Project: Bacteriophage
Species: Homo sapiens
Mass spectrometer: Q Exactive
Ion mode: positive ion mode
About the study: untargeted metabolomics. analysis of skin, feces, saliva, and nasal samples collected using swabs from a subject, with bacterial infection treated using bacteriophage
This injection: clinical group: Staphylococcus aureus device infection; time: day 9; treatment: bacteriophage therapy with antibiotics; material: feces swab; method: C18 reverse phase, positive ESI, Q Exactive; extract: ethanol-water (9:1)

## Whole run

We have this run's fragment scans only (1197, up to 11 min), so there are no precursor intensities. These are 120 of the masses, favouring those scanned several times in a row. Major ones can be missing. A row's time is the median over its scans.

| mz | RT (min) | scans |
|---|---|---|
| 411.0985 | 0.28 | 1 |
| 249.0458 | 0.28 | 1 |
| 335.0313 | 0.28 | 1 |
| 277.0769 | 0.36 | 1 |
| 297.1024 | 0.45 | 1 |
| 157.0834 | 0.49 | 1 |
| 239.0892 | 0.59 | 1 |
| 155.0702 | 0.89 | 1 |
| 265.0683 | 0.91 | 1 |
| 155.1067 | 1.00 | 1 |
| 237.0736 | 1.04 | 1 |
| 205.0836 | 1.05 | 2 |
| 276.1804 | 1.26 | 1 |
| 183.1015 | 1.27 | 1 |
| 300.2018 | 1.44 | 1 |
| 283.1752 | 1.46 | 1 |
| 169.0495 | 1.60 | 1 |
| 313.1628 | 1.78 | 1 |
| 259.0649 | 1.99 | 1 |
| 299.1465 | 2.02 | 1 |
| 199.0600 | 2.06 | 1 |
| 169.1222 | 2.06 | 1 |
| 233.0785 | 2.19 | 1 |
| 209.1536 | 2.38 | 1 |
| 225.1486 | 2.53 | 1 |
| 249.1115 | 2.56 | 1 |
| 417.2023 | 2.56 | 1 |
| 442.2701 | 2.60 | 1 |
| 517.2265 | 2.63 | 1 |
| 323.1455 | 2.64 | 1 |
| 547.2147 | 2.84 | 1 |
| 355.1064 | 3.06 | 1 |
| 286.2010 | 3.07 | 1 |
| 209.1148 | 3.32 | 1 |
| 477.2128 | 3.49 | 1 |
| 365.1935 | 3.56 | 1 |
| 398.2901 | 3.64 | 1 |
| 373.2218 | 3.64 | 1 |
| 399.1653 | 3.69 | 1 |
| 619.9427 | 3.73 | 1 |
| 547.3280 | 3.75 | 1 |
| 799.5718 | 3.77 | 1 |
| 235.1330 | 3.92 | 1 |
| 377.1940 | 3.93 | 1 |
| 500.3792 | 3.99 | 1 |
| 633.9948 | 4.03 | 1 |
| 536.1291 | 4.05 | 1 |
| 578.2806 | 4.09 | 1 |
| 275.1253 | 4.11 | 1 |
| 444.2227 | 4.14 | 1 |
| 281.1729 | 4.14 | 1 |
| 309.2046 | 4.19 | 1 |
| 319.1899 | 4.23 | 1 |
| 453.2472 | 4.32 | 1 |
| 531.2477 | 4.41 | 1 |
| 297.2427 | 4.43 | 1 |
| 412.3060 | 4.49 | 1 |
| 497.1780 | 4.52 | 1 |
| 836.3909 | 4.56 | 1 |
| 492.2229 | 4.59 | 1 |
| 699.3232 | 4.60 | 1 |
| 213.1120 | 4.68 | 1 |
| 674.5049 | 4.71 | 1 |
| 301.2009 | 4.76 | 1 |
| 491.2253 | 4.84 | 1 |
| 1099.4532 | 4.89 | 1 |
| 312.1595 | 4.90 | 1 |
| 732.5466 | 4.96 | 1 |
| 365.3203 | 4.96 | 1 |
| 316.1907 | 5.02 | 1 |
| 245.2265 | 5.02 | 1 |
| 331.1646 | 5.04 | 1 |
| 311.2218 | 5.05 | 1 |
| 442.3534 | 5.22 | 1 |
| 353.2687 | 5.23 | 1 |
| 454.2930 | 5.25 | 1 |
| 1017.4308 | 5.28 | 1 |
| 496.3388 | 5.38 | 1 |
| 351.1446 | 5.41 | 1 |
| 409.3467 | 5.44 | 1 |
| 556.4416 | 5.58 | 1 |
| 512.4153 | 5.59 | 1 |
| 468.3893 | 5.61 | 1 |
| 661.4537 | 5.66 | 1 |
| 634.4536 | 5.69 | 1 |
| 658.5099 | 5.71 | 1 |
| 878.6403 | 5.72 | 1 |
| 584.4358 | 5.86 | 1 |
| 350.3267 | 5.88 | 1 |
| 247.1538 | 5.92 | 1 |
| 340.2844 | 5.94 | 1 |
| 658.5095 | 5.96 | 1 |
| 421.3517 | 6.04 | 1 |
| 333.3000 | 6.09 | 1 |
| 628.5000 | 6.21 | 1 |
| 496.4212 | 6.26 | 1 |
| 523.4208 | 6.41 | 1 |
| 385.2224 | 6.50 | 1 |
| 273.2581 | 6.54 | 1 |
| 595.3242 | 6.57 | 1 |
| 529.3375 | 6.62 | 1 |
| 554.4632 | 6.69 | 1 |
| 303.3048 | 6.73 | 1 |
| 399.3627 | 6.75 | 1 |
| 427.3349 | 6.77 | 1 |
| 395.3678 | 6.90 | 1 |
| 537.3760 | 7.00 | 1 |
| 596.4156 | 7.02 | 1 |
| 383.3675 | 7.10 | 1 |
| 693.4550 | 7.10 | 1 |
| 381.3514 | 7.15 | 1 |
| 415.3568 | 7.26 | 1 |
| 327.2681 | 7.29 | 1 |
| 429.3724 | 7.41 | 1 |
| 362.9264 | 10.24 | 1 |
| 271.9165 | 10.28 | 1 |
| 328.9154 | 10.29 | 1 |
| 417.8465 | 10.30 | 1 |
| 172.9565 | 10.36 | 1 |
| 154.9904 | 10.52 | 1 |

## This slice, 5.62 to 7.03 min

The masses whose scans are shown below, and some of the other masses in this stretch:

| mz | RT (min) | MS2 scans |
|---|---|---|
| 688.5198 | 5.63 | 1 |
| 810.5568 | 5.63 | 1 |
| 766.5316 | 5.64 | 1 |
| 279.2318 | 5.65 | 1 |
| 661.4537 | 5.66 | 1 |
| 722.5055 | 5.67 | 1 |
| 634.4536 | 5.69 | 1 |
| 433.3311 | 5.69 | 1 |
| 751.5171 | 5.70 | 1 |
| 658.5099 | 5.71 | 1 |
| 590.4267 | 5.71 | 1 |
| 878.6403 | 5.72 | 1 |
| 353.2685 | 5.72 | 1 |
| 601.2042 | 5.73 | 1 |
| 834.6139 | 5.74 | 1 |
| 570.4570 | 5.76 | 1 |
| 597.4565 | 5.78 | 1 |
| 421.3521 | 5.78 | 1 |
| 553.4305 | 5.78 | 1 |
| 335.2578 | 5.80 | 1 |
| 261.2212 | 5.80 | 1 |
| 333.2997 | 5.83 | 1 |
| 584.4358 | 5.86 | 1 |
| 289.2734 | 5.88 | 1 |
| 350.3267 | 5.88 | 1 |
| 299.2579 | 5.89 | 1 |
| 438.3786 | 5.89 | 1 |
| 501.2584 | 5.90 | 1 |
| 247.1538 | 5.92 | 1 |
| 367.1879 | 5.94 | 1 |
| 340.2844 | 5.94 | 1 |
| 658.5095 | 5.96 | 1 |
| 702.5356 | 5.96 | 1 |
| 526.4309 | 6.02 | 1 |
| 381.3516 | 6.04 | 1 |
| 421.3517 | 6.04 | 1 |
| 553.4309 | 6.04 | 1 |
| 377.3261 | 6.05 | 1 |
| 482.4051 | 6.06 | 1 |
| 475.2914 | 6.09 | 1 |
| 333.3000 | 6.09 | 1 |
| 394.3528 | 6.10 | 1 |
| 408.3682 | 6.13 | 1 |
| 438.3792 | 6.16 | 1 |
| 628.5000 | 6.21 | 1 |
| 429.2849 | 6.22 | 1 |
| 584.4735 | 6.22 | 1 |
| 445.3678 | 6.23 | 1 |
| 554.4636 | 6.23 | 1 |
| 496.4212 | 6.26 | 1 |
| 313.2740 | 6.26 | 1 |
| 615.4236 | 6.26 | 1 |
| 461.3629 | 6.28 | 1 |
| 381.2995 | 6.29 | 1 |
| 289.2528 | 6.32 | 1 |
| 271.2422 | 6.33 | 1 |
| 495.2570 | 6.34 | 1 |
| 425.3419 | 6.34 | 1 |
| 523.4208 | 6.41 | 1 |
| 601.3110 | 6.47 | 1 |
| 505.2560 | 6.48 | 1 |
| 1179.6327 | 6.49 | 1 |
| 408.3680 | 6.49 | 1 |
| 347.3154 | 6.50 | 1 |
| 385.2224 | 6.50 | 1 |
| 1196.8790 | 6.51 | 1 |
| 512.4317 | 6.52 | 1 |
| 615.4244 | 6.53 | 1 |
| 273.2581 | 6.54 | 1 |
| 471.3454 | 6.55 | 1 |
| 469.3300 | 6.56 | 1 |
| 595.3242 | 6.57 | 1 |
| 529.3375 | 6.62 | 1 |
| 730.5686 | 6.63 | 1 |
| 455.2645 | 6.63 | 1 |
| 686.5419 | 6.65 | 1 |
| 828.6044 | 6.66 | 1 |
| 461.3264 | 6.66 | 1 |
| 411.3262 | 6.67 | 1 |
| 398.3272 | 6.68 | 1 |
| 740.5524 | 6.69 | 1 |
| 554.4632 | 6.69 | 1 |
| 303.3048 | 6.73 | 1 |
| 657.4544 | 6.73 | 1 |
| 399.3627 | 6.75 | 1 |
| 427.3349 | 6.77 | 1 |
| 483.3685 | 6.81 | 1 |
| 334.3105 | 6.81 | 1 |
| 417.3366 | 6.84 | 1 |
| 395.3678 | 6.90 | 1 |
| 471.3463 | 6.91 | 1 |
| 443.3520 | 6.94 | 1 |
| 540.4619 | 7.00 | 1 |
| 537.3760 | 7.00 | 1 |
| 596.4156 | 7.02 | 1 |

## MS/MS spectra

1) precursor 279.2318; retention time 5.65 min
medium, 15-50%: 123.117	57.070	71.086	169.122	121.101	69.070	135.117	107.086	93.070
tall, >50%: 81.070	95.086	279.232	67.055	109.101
Composition C18H31O2+; not identified further. (p = 1.00).
Assigned peaks:
279.232 = C18H31O2+ precursor
169.122 = C10H17O2+
135.117 = C10H15+
123.117 = C9H15+
121.101 = C9H13+
109.101 = C8H13+
107.086 = C8H11+
95.086 = C7H11+
93.070 = C7H9+
81.070 = C6H9+
71.086 = C5H11+
69.070 = C5H9+
67.055 = C5H7+
57.070 = C4H9+

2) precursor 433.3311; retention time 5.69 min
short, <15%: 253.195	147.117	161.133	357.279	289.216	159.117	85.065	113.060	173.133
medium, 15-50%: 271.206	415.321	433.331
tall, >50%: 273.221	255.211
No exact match. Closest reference: Tigogenin, CC1CCC2(OC1)OC1CC3C4CCC5CC(O)CCC5(C)C4CCC3(C)C1C2C ([M+H]+ 417.3363), shifted by +15.9949 (+O). Ion C27H45O4+, neutral C27H44O4. The formula is firmer than the structure.
Assigned peaks:
433.331 = C27H45O4+ precursor
289.216 = C19H29O2+
273.221 = C19H29O+
271.206 = C19H27O+
255.211 = C19H27+
173.133 = C13H17+
161.133 = C12H17+
159.117 = C12H15+
147.117 = C11H15+
85.065 = C5H9O+

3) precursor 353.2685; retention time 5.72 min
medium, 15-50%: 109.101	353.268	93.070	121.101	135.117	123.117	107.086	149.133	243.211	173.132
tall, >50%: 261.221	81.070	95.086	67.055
[M+H]+ of MG 18:3, C21H36O4. (p = 0.93).
Assigned peaks:
353.268 = C21H37O4+ precursor
261.221 = C18H29O+ loss of C3H8O3
243.211 = C18H27+
173.132 = C13H17+
149.133 = C11H17+
135.117 = C10H15+
123.117 = C9H15+
121.101 = C9H13+
109.101 = C8H13+
107.086 = C8H11+
95.086 = C7H11+
93.070 = C7H9+
81.070 = C6H9+
67.055 = C5H7+

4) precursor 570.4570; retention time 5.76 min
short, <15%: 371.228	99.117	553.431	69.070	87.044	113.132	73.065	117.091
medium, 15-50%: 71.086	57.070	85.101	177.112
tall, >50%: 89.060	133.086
Tentatively CCCCCCCCCCCCCOCCOCCOCCOCCOCCOCCOCCOCCO or a related isomer (C29H60O9, [M+NH4]+). (p = 0.52).
Assigned peaks:
553.431 = C29H61O9+ loss of NH3
371.228 = C16H35O9+
177.112 = C8H17O4+
133.086 = C6H13O3+
117.091 = C6H13O2+
113.132 = C8H17+
99.117 = C7H15+
89.060 = C4H9O2+
87.044 = C4H7O2+
85.101 = C6H13+
73.065 = C4H9O+
71.086 = C5H11+
69.070 = C5H9+
57.070 = C4H9+
Structure candidates for C29H60O9 [M+NH4]+, most likely first:
CCCCCCCCCCCCCOCCOCCOCCOCCOCCOCCOCCOCCO, p=0.41
CC(C)CCCCCCCCCCOCCOCCOCCOCCOCCOCCOCCOCCO, p=0.10
none of these, p=0.49

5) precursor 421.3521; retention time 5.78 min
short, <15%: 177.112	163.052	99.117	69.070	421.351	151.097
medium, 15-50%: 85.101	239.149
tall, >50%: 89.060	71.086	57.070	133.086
Likely formula C23H48O6 ([M+H]+, ion C23H49O6+). (p = 0.97).
Assigned peaks:
421.351 = C23H49O6+ precursor
239.149 = C10H23O6+
151.097 = C6H15O4+
99.117 = C7H15+
85.101 = C6H13+
71.086 = C5H11+
69.070 = C5H9+
57.070 = C4H9+
Structure candidates for C23H48O6 [M+H]+, most likely first:
2-[2-[2-[2-(2-tridecoxyethoxy)ethoxy]ethoxy]ethoxy]ethanol, CCCCCCCCCCCCCOCCOCCOCCOCCOCCO, p=0.48
none of these, p=0.52

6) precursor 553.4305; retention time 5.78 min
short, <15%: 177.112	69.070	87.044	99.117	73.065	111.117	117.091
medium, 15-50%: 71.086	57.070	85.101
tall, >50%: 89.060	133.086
Appears at about the same time as scan 4, and the two masses fit one molecule, C29H60O9, as [M+NH4]+ there and [M+H]+ here. The ion is then C29H61O9+.
Assigned peaks:
177.112 = C8H17O4+
133.086 = C6H13O3+
117.091 = C6H13O2+
111.117 = C8H15+
99.117 = C7H15+
89.060 = C4H9O2+
87.044 = C4H7O2+
85.101 = C6H13+
73.065 = C4H9O+
71.086 = C5H11+
69.070 = C5H9+
57.070 = C4H9+

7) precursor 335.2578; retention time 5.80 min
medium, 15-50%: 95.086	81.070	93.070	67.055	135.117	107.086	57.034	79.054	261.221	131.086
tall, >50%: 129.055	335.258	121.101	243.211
Appears at about the same time as scan 3, and together they fit one molecule, C21H36O4, as [M+H]+ there and [M+H-H2O]+ here. The ion is then C21H35O3+.
Assigned peaks:
335.258 = C21H35O3+ precursor
261.221 = C18H29O+ loss of C3H6O2
243.211 = C18H27+ loss of C3H8O3
135.117 = C10H15+
131.086 = C10H11+
129.055 = C6H9O3+
121.101 = C9H13+
107.086 = C8H11+
95.086 = C7H11+
93.070 = C7H9+
81.070 = C6H9+
79.054 = C6H7+
67.055 = C5H7+
57.034 = C3H5O+

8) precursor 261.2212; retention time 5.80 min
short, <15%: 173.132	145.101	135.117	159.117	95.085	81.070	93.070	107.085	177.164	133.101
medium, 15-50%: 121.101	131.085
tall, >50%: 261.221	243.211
Composition C18H29O+; not identified further. (p = 1.00).
Assigned peaks:
261.221 = C18H29O+ precursor
243.211 = C18H27+ loss of H2O
177.164 = C13H21+ loss of C5H8O
173.132 = C13H17+ loss of C5H12O
159.117 = C12H15+
145.101 = C11H13+
135.117 = C10H15+
133.101 = C10H13+
131.085 = C10H11+
121.101 = C9H13+
107.085 = C8H11+
95.085 = C7H11+
93.070 = C7H9+
81.070 = C6H9+

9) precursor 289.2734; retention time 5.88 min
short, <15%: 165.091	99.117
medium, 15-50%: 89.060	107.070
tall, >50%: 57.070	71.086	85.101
Likely formula C17H36O3 ([M+H]+, ion C17H37O3+). (p = 0.98).
Assigned peaks:
107.070 = C4H11O3+
99.117 = C7H15+
85.101 = C6H13+
71.086 = C5H11+
57.070 = C4H9+
Structure candidates for C17H36O3 [M+H]+, most likely first:
2-(2-tridecoxyethoxy)ethanol, CCCCCCCCCCCCCOCCOCCO, p=0.27
none of these, p=0.73

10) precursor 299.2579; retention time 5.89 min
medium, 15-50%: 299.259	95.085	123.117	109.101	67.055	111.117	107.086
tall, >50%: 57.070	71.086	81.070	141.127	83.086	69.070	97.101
Composition C18H35O3+; not identified further. (p = 1.00). Class: Fatty Acyls.
Assigned peaks:
299.259 = C18H35O3+ precursor
141.127 = C9H17O+
123.117 = C9H15+
111.117 = C8H15+
109.101 = C8H13+
107.086 = C8H11+
97.101 = C7H13+
95.085 = C7H11+
83.086 = C6H11+
81.070 = C6H9+
71.086 = C5H11+
69.070 = C5H9+
67.055 = C5H7+
57.070 = C4H9+

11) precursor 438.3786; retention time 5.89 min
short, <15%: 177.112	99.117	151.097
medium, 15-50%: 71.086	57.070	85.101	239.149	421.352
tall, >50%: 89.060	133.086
Likely formula C23H48O6 ([M+NH4]+, ion C23H52NO6+). (p = 0.99).
Assigned peaks:
421.352 = C23H49O6+ loss of NH3
239.149 = C10H23O6+
151.097 = C6H15O4+
99.117 = C7H15+
85.101 = C6H13+
71.086 = C5H11+
57.070 = C4H9+

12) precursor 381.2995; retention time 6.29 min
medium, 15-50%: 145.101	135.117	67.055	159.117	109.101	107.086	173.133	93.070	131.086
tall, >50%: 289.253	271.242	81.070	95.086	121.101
Likely formula C23H40O4 ([M+H]+, ion C23H41O4+). (p = 0.97).
Assigned peaks:
289.253 = C20H33O+ loss of C3H8O3
271.242 = C20H31+
173.133 = C13H17+
159.117 = C12H15+
145.101 = C11H13+
135.117 = C10H15+
131.086 = C10H11+
121.101 = C9H13+
109.101 = C8H13+
107.086 = C8H11+
95.086 = C7H11+
93.070 = C7H9+
81.070 = C6H9+
67.055 = C5H7+

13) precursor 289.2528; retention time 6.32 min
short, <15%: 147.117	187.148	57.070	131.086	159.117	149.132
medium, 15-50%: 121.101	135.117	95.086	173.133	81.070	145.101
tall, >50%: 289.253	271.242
Composition C20H33O+; not identified further. (p = 1.00).
Assigned peaks:
289.253 = C20H33O+ precursor
271.242 = C20H31+ loss of H2O
187.148 = C14H19+
173.133 = C13H17+
159.117 = C12H15+
149.132 = C11H17+
147.117 = C11H15+
145.101 = C11H13+
135.117 = C10H15+
131.086 = C10H11+
121.101 = C9H13+
95.086 = C7H11+
81.070 = C6H9+
57.070 = C4H9+

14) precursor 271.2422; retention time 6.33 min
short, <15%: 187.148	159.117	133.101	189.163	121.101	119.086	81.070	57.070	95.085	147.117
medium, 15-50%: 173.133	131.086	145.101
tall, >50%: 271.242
Composition C20H31+; not identified further. (p = 1.00).
Assigned peaks:
271.242 = C20H31+ precursor
189.163 = C14H21+ loss of C6H10
187.148 = C14H19+ loss of C6H12
173.133 = C13H17+ loss of C7H14
159.117 = C12H15+
147.117 = C11H15+
145.101 = C11H13+
133.101 = C10H13+
131.086 = C10H11+
121.101 = C9H13+
119.086 = C9H11+
95.085 = C7H11+
81.070 = C6H9+
57.070 = C4H9+

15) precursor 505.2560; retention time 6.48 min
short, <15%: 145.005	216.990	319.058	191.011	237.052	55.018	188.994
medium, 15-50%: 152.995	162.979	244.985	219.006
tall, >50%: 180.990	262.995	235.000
Formula candidates: C24H42O9P+ 0.73; C26H42KO7+ 0.10. The first would be C24H41O9P as [M+H]+. Assuming C24H42O9P+: peaks explained: 319.058 C12H16O8P+, 262.995 C8H8O8P+, 244.985 C8H6O7P+, 237.052 C8H14O6P+, 235.000 C7H8O7P+, 219.006 C7H8O6P+, 216.990 C7H6O6P+, 191.011 C6H8O5P+, 188.994 C6H6O5P+, 180.990 C4H6O6P+, 162.979 C4H4O5P+, 152.995 C3H6O5P+, 145.005 C5H6O3P+, 55.018 C3H3O+.

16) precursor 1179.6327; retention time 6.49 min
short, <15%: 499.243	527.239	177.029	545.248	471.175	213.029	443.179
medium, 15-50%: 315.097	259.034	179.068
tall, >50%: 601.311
Best ion formula, uncertain: C56H102NaO20P2+. Another ion of the same compound would help confirm this. Some main peaks are unassigned, so the spectrum may be mixed.

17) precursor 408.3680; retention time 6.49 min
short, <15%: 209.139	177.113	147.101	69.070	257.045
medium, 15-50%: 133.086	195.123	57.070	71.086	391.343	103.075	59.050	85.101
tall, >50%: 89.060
Tentatively 2-[2-[2-(2-tetradecoxyethoxy)ethoxy]ethoxy]ethanol, CCCCCCCCCCCCCCOCCOCCOCCOCCO or a related isomer (C22H46O5, [M+NH4]+). (p = 0.67). Class: Organooxygen compounds.
Assigned peaks:
391.343 = C22H47O5+ loss of NH3
209.139 = C9H21O5+
195.123 = C8H19O5+
147.101 = C7H15O3+
103.075 = C5H11O2+
85.101 = C6H13+
71.086 = C5H11+
69.070 = C5H9+
59.050 = C3H7O+
57.070 = C4H9+

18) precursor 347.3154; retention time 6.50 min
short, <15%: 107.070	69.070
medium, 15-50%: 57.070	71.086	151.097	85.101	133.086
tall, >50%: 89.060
[M+H]+ of C20H42O4; probably 2-[2-(2-tetradecoxyethoxy)ethoxy]ethanol, CCCCCCCCCCCCCCOCCOCCOCCO or a near isomer. (p = 0.71).
Assigned peaks:
151.097 = C6H15O4+
107.070 = C4H11O3+
85.101 = C6H13+
71.086 = C5H11+
69.070 = C5H9+
57.070 = C4H9+

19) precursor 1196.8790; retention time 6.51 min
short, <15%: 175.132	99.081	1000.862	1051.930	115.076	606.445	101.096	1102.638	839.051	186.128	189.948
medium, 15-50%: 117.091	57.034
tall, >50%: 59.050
[M+NH4]+ of C60H122O21; best candidate, uncertain: CC(O)COC(C)COC(C)COC(C)COC(C)COC(C)COC(C)COC(C)COC(C)COC(C)COC(C)COC(C)COC(C)COC(C)COC(C)COC(C)COC(C)COC(C)COC(C)COC(C)CO. (p = 0.51). Class: Organooxygen compounds.
Assigned peaks:
186.128 = C13H16N+
175.132 = C9H19O3+
117.091 = C6H13O2+
115.076 = C6H11O2+
101.096 = C6H13O+
99.081 = C6H11O+
59.050 = C3H7O+
57.034 = C3H5O+
Structure candidates for C60H122O21 [M+NH4]+, most likely first:
CC(O)COC(C)COC(C)COC(C)COC(C)COC(C)COC(C)COC(C)COC(C)COC(C)COC(C)COC(C)COC(C)COC(C)COC(C)COC(C)COC(C)COC(C)COC(C)COC(C)CO, p=0.51
none of these, p=0.49

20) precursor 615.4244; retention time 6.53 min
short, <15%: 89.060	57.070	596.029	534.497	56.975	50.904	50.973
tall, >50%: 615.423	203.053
Small ions: 89.060 C4H9O2+, 57.070 C4H9+.

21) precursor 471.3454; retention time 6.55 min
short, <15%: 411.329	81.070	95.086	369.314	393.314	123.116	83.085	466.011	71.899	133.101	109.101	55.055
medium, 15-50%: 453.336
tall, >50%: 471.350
Small ions: 133.101 C10H13+, 109.101 C8H13+, 83.085 C6H11+, 81.070 C6H9+.

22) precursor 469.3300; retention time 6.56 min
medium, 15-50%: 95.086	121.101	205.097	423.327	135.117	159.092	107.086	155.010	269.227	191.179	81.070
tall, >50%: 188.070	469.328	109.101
Formula candidates: C22H49N2O6S+ 0.71. The first would be C22H48N2O6S as [M+H]+. Assuming C22H49N2O6S+: fragments: 423.327 C21H47N2O4S+, 191.179 C14H23+, 159.092 C10H11N2+, 135.117 C10H15+, 121.101 C9H13+, 109.101 C8H13+, 107.086 C8H11+, 95.086 C7H11+, 81.070 C6H9+.

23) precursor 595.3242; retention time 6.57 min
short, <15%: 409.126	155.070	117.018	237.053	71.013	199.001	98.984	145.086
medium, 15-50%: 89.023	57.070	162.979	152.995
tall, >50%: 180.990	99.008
Best ion formula, uncertain: C28H52O11P+. (p = 0.65).
Assigned peaks:
409.126 = C16H26O10P+
237.053 = C8H14O6P+
199.001 = C4H8O7P+
180.990 = C4H6O6P+
162.979 = C4H4O5P+
155.070 = C8H11O3+
152.995 = C3H6O5P+
145.086 = C7H13O3+
117.018 = C4H5O4+
99.008 = C4H3O3+
98.984 = H4O4P+
89.023 = C3H5O3+
71.013 = C3H3O2+
57.070 = C4H9+

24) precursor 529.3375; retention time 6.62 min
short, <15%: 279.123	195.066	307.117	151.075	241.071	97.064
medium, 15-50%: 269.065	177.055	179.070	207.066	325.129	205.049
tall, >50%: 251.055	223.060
Best ion formula, uncertain: C28H49O9+. Another ion of the same compound would help confirm this. (p = 0.76).
Assigned peaks:
279.123 = C15H19O5+
269.065 = C12H13O7+
251.055 = C12H11O6+
241.071 = C11H13O6+
223.060 = C11H11O5+
207.066 = C11H11O4+
205.049 = C11H9O4+
195.066 = C10H11O4+
179.070 = C10H11O3+
177.055 = C10H9O3+
151.075 = C9H11O2+
97.064 = C6H9O+

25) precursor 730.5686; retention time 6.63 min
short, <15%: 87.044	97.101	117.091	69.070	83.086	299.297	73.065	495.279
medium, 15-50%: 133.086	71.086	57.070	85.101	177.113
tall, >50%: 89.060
Tentatively CCCCCCCCCCCCCCCOCCOCCOCCOCCOCCOCCOCCOCCOCCOCCOCCO or a related isomer (C37H76O12, [M+NH4]+). (p = 0.53). Class: Organooxygen compounds.
Assigned peaks:
177.113 = C8H17O4+
133.086 = C6H13O3+
117.091 = C6H13O2+
97.101 = C7H13+
89.060 = C4H9O2+
87.044 = C4H7O2+
85.101 = C6H13+
83.086 = C6H11+
73.065 = C4H9O+
71.086 = C5H11+
69.070 = C5H9+
57.070 = C4H9+

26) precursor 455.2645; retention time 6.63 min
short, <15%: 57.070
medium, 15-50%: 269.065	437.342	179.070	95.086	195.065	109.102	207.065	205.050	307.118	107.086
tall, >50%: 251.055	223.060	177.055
Best ion formula, uncertain: C24H39O8+. (p = 0.50).
Assigned peaks:
269.065 = C12H13O7+
223.060 = C11H11O5+
207.065 = C11H11O4+
205.050 = C11H9O4+
195.065 = C10H11O4+
179.070 = C10H11O3+
177.055 = C10H9O3+
109.102 = C8H13+
107.086 = C8H11+
95.086 = C7H11+
57.070 = C4H9+

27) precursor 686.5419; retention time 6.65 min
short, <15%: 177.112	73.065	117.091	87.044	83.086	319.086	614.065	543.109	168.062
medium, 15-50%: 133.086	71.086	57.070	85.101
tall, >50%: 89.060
Tentatively CCCCCCCCCCCCCCCOCCOCCOCCOCCOCCOCCOCCOCCOCCOCCO or a related isomer (C35H72O11, [M+NH4]+). (p = 0.52).
Assigned peaks:
177.112 = C8H17O4+
133.086 = C6H13O3+
117.091 = C6H13O2+
89.060 = C4H9O2+
87.044 = C4H7O2+
85.101 = C6H13+
83.086 = C6H11+
73.065 = C4H9O+
71.086 = C5H11+
57.070 = C4H9+
Structure candidates for C35H72O11 [M+NH4]+, most likely first:
CCCCCCCCCCCCCCCOCCOCCOCCOCCOCCOCCOCCOCCOCCOCCO, p=0.40
none of these, p=0.60

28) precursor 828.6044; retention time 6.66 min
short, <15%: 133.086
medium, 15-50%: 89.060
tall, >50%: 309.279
Tentatively CCCCCCCCC=CCCCCCCCC(=O)OCCOCCOCCOCCOCCOCCOCCOCCOCCOCCOCCOCCO or a related isomer (C42H82O14, [M+NH4]+). (p = 0.68).
Assigned peaks:
309.279 = C20H37O2+
133.086 = C6H13O3+
89.060 = C4H9O2+

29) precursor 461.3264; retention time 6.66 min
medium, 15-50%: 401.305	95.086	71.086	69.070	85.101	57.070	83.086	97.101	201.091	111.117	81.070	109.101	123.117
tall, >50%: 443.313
Composition C28H45O5+; not identified further. (p = 0.99).
Assigned peaks:
401.305 = C26H41O3+ loss of C2H4O2
201.091 = C13H13O2+
123.117 = C9H15+
111.117 = C8H15+
109.101 = C8H13+
97.101 = C7H13+
95.086 = C7H11+
85.101 = C6H13+
83.086 = C6H11+
81.070 = C6H9+
71.086 = C5H11+
69.070 = C5H9+
57.070 = C4H9+

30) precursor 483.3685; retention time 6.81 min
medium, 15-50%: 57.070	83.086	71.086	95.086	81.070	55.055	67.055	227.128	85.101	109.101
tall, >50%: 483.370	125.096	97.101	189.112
Best ion formula, uncertain: C28H51O6+. Another ion of the same compound would help confirm this. (p = 0.52).
Assigned peaks:
483.370 = C28H51O6+ precursor
227.128 = C12H19O4+
189.112 = C9H17O4+
125.096 = C8H13O+
109.101 = C8H13+
97.101 = C7H13+
95.086 = C7H11+
85.101 = C6H13+
83.086 = C6H11+
81.070 = C6H9+
71.086 = C5H11+
67.055 = C5H7+
57.070 = C4H9+
55.055 = C4H7+

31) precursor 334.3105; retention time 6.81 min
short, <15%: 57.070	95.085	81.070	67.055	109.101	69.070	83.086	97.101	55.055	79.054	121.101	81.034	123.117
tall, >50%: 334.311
Composition C22H40NO+; not identified further. (p = 1.00).
Assigned peaks:
334.311 = C22H40NO+ precursor
123.117 = C9H15+
121.101 = C9H13+
109.101 = C8H13+
97.101 = C7H13+
95.085 = C7H11+
83.086 = C6H11+
81.070 = C6H9+
81.034 = C5H5O+
79.054 = C6H7+
69.070 = C5H9+
67.055 = C5H7+
57.070 = C4H9+
55.055 = C4H7+

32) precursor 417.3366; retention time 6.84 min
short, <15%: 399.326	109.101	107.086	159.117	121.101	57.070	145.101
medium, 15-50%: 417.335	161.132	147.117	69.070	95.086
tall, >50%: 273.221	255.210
C27H44O3, [M+H]+: Tigogenin or an isomer (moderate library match). C1C2OC3(CCC(C)CO3)C(C)C2C2(C)CCC3C(CCC4CC(O)CCC43C)C12.
Assigned peaks:
417.335 = C27H45O3+ precursor
273.221 = C19H29O+
255.210 = C19H27+
161.132 = C12H17+
159.117 = C12H15+
147.117 = C11H15+
145.101 = C11H13+
121.101 = C9H13+
109.101 = C8H13+
107.086 = C8H11+
95.086 = C7H11+
69.070 = C5H9+

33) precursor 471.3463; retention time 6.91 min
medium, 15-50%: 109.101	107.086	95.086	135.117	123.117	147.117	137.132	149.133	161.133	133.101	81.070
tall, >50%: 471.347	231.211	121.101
Composition C30H47O4+; not identified further. (p = 1.00).
Assigned peaks:
471.347 = C30H47O4+ precursor
231.211 = C17H27+
161.133 = C12H17+
149.133 = C11H17+
147.117 = C11H15+
137.132 = C10H17+
135.117 = C10H15+
133.101 = C10H13+
123.117 = C9H15+
121.101 = C9H13+
109.101 = C8H13+
107.086 = C8H11+
95.086 = C7H11+
81.070 = C6H9+

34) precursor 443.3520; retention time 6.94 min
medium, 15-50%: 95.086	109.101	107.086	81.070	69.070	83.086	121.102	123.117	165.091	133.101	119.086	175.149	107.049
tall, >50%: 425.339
Likely formula C29H46O3 ([M+H]+, ion C29H47O3+). (p = 0.82).
Assigned peaks:
175.149 = C13H19+
165.091 = C10H13O2+
133.101 = C10H13+
123.117 = C9H15+
121.102 = C9H13+
119.086 = C9H11+
109.101 = C8H13+
107.086 = C8H11+
107.049 = C7H7O+
95.086 = C7H11+
83.086 = C6H11+
81.070 = C6H9+
69.070 = C5H9+
Structure candidates for C29H46O3 [M+H]+, most likely first:
5alpha,8alpha-epidioxysterol, CC(C)C(C)C1CC1C(C)C1CCC2C1(C)CCC1C23C=CC2(CC(O)CCC12C)OO3, p=0.06
CCC(CCC(C)C1CCC2C1(C)CCC1C23C=CC2(CC(=O)CCC12C)OO3)C(C)C, p=0.05
CC(=CC(C)C1CCC2C1(C)CCC1C23C=CC2(CC(O)CCC12C)OO3)C(C)C(C)C, p=0.04
none of these, p=0.85

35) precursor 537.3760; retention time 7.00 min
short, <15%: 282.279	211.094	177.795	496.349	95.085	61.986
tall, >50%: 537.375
Best ion formula, uncertain: C29H54NaO7+.

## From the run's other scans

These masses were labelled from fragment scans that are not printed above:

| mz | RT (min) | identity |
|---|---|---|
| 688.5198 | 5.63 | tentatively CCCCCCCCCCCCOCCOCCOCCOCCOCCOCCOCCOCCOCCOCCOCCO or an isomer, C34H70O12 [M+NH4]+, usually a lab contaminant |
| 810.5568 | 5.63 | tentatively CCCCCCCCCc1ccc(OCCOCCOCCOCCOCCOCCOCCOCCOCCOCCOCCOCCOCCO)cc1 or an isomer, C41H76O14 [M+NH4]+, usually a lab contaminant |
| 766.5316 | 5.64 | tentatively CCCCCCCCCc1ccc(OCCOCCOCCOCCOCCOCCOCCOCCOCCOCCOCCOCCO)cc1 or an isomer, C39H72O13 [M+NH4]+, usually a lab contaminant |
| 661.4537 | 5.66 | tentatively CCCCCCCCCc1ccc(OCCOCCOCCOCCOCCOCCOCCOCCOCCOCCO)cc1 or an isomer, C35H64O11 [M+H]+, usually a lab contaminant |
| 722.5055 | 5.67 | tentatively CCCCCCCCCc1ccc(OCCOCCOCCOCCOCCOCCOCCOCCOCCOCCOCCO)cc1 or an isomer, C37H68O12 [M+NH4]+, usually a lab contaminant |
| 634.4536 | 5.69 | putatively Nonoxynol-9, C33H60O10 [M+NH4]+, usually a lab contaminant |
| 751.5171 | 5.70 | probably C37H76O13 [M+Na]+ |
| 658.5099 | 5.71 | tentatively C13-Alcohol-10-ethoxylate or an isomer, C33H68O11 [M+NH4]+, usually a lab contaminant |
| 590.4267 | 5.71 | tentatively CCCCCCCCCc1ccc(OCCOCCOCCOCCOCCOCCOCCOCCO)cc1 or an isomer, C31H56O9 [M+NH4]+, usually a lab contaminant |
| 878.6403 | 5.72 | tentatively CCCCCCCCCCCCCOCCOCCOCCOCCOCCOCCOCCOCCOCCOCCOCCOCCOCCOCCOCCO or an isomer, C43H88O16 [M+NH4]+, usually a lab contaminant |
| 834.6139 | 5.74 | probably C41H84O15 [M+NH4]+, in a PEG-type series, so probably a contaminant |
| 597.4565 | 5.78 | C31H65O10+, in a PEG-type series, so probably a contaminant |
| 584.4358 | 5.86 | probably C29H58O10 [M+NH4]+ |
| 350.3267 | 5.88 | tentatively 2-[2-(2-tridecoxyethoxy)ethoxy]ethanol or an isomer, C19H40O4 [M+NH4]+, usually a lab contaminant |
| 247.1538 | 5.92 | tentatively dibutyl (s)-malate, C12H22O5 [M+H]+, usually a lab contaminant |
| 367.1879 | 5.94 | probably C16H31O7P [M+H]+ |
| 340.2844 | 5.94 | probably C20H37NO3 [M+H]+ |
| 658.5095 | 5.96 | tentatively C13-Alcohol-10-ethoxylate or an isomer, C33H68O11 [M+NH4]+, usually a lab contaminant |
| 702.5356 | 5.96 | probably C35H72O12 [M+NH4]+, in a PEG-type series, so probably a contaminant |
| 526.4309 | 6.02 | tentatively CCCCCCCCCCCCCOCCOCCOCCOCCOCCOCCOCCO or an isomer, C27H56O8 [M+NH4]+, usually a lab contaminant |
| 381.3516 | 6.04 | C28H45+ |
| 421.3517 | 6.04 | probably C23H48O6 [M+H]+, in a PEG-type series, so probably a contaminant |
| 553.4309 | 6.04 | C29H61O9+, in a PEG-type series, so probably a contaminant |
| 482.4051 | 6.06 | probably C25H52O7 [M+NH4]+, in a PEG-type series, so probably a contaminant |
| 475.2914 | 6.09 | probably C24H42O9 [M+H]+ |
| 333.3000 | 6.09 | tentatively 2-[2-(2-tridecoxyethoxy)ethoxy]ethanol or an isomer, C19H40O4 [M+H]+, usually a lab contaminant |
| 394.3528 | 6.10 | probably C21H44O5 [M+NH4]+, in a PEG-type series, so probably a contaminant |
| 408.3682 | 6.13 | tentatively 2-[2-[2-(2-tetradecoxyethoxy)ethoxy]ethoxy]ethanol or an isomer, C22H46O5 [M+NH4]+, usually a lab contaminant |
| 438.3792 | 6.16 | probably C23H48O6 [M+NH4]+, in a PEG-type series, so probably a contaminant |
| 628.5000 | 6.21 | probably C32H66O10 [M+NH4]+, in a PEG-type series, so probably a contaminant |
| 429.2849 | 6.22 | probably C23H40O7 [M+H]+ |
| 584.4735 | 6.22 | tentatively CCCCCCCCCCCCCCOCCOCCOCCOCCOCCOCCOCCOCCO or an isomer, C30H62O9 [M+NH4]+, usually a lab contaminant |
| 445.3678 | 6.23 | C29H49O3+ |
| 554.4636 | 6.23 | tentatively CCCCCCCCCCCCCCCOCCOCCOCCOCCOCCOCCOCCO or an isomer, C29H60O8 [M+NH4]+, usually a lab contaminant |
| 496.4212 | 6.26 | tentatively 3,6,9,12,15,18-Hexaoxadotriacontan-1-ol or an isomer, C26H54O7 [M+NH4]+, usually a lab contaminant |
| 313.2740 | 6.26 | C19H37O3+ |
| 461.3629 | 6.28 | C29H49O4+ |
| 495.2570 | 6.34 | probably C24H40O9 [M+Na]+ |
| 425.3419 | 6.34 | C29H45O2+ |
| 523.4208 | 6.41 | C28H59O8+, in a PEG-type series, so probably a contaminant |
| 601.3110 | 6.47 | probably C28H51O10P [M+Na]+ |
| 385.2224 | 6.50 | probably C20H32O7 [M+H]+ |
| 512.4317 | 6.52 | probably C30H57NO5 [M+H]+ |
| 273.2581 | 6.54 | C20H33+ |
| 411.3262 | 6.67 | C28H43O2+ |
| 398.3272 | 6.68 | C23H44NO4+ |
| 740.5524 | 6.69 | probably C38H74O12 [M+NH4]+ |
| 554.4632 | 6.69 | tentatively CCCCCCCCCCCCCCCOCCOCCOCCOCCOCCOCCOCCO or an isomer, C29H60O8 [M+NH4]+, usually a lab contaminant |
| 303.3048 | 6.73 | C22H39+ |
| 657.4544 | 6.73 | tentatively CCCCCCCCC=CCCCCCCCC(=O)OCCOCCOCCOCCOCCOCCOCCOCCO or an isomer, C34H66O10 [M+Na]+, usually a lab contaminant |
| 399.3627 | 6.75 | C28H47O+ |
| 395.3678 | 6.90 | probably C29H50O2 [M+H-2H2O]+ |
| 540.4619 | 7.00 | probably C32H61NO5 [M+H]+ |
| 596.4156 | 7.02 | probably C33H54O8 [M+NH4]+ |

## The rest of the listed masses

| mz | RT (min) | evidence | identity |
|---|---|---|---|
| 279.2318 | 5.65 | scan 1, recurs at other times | C18H31O2+ (perhaps background, or a peak's tail) |
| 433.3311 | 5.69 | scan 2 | probably C27H44O4 [M+H]+ |
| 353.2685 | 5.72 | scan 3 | MG 18:3, C21H36O4 [M+H]+ |
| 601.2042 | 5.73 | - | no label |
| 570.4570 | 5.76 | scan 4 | tentatively CCCCCCCCCCCCCOCCOCCOCCOCCOCCOCCOCCOCCO or an isomer, C29H60O9 [M+NH4]+, usually a lab contaminant |
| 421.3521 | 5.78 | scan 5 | probably C23H48O6 [M+H]+, in a PEG-type series, so probably a contaminant |
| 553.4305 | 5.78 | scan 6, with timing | probably [M+H]+ of the molecule that gives 570.4570 (tentatively CCCCCCCCCCCCCOCCOCCOCCOCCOCCOCCOCCOCCO or an isomer), usually a lab contaminant |
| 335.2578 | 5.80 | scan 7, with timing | probably [M+H-H2O]+ of the molecule that gives 353.2685 (MG 18:3) |
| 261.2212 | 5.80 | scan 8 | C18H29O+ |
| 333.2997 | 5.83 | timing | probably [M+H]+ of the molecule that gives 350.3267 (tentatively 2-[2-(2-tridecoxyethoxy)ethoxy]ethanol or an isomer), usually a lab contaminant |
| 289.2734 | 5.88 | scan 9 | probably C17H36O3 [M+H]+, in a PEG-type series, so probably a contaminant |
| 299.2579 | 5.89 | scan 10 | C18H35O3+ |
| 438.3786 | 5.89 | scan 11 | probably C23H48O6 [M+NH4]+, in a PEG-type series, so probably a contaminant |
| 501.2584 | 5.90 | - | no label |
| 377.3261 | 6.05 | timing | probably [M+H]+ of the molecule that gives 394.3528 (C21H44O5), in a PEG-type series, so probably a contaminant |
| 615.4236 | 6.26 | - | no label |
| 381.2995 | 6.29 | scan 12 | probably C23H40O4 [M+H]+ |
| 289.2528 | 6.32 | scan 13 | C20H33O+ |
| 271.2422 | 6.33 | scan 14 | C20H31+ |
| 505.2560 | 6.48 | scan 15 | no label |
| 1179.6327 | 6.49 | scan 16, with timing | probably [2M+Na]+ of the molecule that gives 601.3110 (C28H51O10P) |
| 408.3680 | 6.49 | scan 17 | tentatively 2-[2-[2-(2-tetradecoxyethoxy)ethoxy]ethoxy]ethanol or an isomer, C22H46O5 [M+NH4]+, usually a lab contaminant |
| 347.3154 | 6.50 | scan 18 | likely 2-[2-(2-tetradecoxyethoxy)ethoxy]ethanol or an isomer, C20H42O4 [M+H]+, usually a lab contaminant |
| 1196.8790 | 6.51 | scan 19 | tentatively CC(O)COC(C)COC(C)COC(C)COC(C)COC(C)COC(C)COC(C)COC(C)COC(C)COC(C)COC(C)COC(C)COC(C)COC(C)COC(C)COC(C)COC(C)COC(C)COC(C)CO, C60H122O21 [M+NH4]+, usually a lab contaminant |
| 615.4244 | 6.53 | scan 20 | no label |
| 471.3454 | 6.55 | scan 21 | no label |
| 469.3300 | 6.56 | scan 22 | no label |
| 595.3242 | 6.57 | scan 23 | tentatively C28H52O11P+ |
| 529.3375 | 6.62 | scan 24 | tentatively C28H49O9+ |
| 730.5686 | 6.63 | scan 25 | tentatively CCCCCCCCCCCCCCCOCCOCCOCCOCCOCCOCCOCCOCCOCCOCCOCCO or an isomer, C37H76O12 [M+NH4]+, usually a lab contaminant |
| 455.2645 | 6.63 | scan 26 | tentatively C24H39O8+ |
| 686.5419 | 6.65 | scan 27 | tentatively CCCCCCCCCCCCCCCOCCOCCOCCOCCOCCOCCOCCOCCOCCOCCO or an isomer, C35H72O11 [M+NH4]+, usually a lab contaminant |
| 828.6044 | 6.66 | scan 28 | tentatively CCCCCCCCC=CCCCCCCCC(=O)OCCOCCOCCOCCOCCOCCOCCOCCOCCOCCOCCOCCO or an isomer, C42H82O14 [M+NH4]+, usually a lab contaminant |
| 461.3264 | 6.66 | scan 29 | C28H45O5+ |
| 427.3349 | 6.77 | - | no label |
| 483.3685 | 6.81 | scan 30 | tentatively C28H51O6+ |
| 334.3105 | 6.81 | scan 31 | C22H40NO+ |
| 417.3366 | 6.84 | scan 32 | tentatively Tigogenin or an isomer, C27H44O3 [M+H]+ |
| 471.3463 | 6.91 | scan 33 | C30H47O4+ |
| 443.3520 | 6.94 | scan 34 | probably C29H46O3 [M+H]+ |
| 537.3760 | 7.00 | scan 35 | tentatively C29H54NaO7+ |

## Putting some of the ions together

- At 5.72 min, 2 masses probably come from one molecule, MG 18:3 (C21H36O4): 353.2685 [M+H]+ and 335.2578 [M+H-H2O]+.
- At 5.76 min, 2 masses probably come from one molecule, tentatively CCCCCCCCCCCCCOCCOCCOCCOCCOCCOCCOCCOCCO or an isomer (C29H60O9), usually a lab contaminant: 570.4570 [M+NH4]+ and 553.4305 [M+H]+.
- At 5.88 min, 2 masses probably come from one molecule, tentatively 2-[2-(2-tridecoxyethoxy)ethoxy]ethanol or an isomer (C19H40O4), usually a lab contaminant: 350.3267 [M+NH4]+ and 333.2997 [M+H]+.
- At 6.10 min, 2 masses probably come from one molecule, C21H44O5, in a PEG-type series, so probably a contaminant: 394.3528 [M+NH4]+ and 377.3261 [M+H]+.
- At 6.47 min, 2 masses probably come from one molecule, C28H51O10P: 601.3110 [M+Na]+ and 1179.6327 [2M+Na]+.